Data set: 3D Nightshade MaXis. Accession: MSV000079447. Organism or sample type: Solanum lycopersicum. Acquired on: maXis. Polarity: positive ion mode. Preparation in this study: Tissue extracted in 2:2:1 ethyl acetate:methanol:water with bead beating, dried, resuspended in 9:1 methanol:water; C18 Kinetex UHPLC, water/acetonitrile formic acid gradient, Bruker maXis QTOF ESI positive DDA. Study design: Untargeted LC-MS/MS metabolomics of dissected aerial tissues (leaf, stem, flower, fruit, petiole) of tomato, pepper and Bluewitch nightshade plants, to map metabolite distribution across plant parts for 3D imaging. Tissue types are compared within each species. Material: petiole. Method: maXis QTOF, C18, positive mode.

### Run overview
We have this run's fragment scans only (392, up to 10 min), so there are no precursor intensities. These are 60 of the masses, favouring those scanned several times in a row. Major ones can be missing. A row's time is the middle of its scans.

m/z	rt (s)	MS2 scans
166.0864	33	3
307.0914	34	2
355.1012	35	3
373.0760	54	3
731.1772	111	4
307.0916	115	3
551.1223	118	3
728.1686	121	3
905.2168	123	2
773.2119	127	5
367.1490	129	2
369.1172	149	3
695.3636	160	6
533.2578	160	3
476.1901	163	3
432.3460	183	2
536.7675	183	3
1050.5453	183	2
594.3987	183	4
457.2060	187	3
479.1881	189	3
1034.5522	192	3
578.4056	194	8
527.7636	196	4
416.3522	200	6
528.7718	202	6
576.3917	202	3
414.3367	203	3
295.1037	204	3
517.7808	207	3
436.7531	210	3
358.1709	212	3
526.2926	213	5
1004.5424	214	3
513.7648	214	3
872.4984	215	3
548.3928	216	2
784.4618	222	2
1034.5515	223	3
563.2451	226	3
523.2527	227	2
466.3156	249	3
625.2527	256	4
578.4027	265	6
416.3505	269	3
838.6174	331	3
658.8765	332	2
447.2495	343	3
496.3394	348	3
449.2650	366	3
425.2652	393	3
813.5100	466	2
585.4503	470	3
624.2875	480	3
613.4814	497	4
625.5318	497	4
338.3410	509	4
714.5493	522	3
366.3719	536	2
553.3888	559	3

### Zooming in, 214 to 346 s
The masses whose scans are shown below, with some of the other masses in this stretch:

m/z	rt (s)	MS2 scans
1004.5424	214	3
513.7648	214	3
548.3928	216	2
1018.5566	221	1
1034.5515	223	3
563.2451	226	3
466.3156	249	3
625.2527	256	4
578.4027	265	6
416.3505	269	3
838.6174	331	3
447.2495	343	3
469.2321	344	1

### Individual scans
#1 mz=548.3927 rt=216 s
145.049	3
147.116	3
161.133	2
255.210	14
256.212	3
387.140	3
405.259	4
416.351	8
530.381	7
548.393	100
Best ion formula, uncertain: C32H54NO6+. Class: Steroids and steroid derivatives.

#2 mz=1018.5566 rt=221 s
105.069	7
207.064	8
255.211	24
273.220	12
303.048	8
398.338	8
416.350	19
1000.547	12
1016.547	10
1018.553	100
Assigned product ions: 416.350 C27H46NO2+, 255.211 C19H27+. Likely formula C50H83NO20 ([M+H]+, ion C50H84NO20+). Class: Steroids and steroid derivatives.
Structure candidates for C50H83NO20 [M+H]+, most likely first: CC1CCC2(NC1)OC1CC3C4CCC5CC(OC6OC(CO)C(OC7OC(CO)C(O)C(OC8OCC(O)C(O)C8O)C7OC7CC(O)C(O)C(CO)O7)C(O)C6O)CCC5(C)C4CCC3(C)C1C2C: 0.11 | Demissine, CC1CCC2C(C)C3C(CC4C5CCC6CC(OC7OC(CO)C(OC8OC(CO)C(O)C(OC9OCC(O)C(O)C9O)C8OC8OC(CO)C(O)C(O)C8O)C(O)C7O)CCC6(C)C5CCC43C)N2C1: 0.10 | CC1CCC2(NC1)OC1CC3C4CCC5CC(OC6OC(CO)C(OC7OC(C)C(O)C(OC8OCC(O)C(O)C8O)C7OC7OC(CO)C(O)C(O)C7O)C(O)C6O)CCC5(C)C4CCC3(C)C1C2C (in silico): 0.04 | not listed: 0.75

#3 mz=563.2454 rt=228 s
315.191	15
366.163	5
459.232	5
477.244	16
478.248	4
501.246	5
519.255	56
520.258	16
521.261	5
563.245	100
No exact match. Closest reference: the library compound, C=C1CCC2C(C)(COC3OC(COC(=O)CC(=O)O)C(O)C(O)C3O)CCCC2(C)C1CCC1=CCOC1=O ([M+Na]+ 589.2619), shifted by -26.0157 (-C2H2). So [M+Na]+ of C27H40O11. Most simply C2H2 fewer, position undetermined. The link is tentative.

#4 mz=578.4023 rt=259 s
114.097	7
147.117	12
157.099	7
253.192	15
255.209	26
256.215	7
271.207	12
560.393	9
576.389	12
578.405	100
Assigned ions: 560.393 C33H54NO6+, 271.207 C19H27O+, 255.209 C19H27+, 147.117 C11H15+. Likely formula C33H55NO7 ([M+H]+, ion C33H56NO7+). Class: Steroids and steroid derivatives.
Structure candidates for C33H55NO7 [M+H]+, most likely first: CC1CCC2(NC1)OC1CC3C4CCC5CC(OC6OC(CO)C(O)C(O)C6O)CCC5(C)C4CCC3(C)C1C2C: 0.44 | Capsicastrine, CC1CCC(C(C)C2C(O)CC3C4CC=C5CC(OC6OC(CO)C(O)C(O)C6O)CCC5(C)C4CCC32C)NC1: 0.13 | not listed: 0.43

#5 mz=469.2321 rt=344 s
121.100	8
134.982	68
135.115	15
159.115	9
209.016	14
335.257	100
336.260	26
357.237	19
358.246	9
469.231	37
Likely formula C22H39O7P ([M+Na]+, ion C22H39NaO7P+).

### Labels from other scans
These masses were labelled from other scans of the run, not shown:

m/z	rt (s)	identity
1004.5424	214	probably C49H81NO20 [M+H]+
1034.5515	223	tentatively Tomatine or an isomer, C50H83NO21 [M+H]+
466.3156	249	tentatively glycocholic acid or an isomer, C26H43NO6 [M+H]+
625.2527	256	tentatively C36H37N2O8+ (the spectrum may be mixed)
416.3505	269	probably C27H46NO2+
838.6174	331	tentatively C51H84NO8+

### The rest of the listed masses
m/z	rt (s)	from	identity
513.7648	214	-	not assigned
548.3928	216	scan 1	tentatively C32H54NO6+
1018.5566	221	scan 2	probably C50H83NO20 [M+H]+
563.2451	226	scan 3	probably C27H40O11 [M+Na]+
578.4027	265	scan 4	probably C33H55NO7 [M+H]+
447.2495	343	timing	probably [M+H]+ of the molecule that gives 469.2321 (C22H39O7P)
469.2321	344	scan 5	probably C22H39O7P [M+Na]+

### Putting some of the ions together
- At 344 s, 2 masses probably come from one molecule, C22H39O7P: 469.2321 [M+Na]+ and 447.2495 [M+H]+.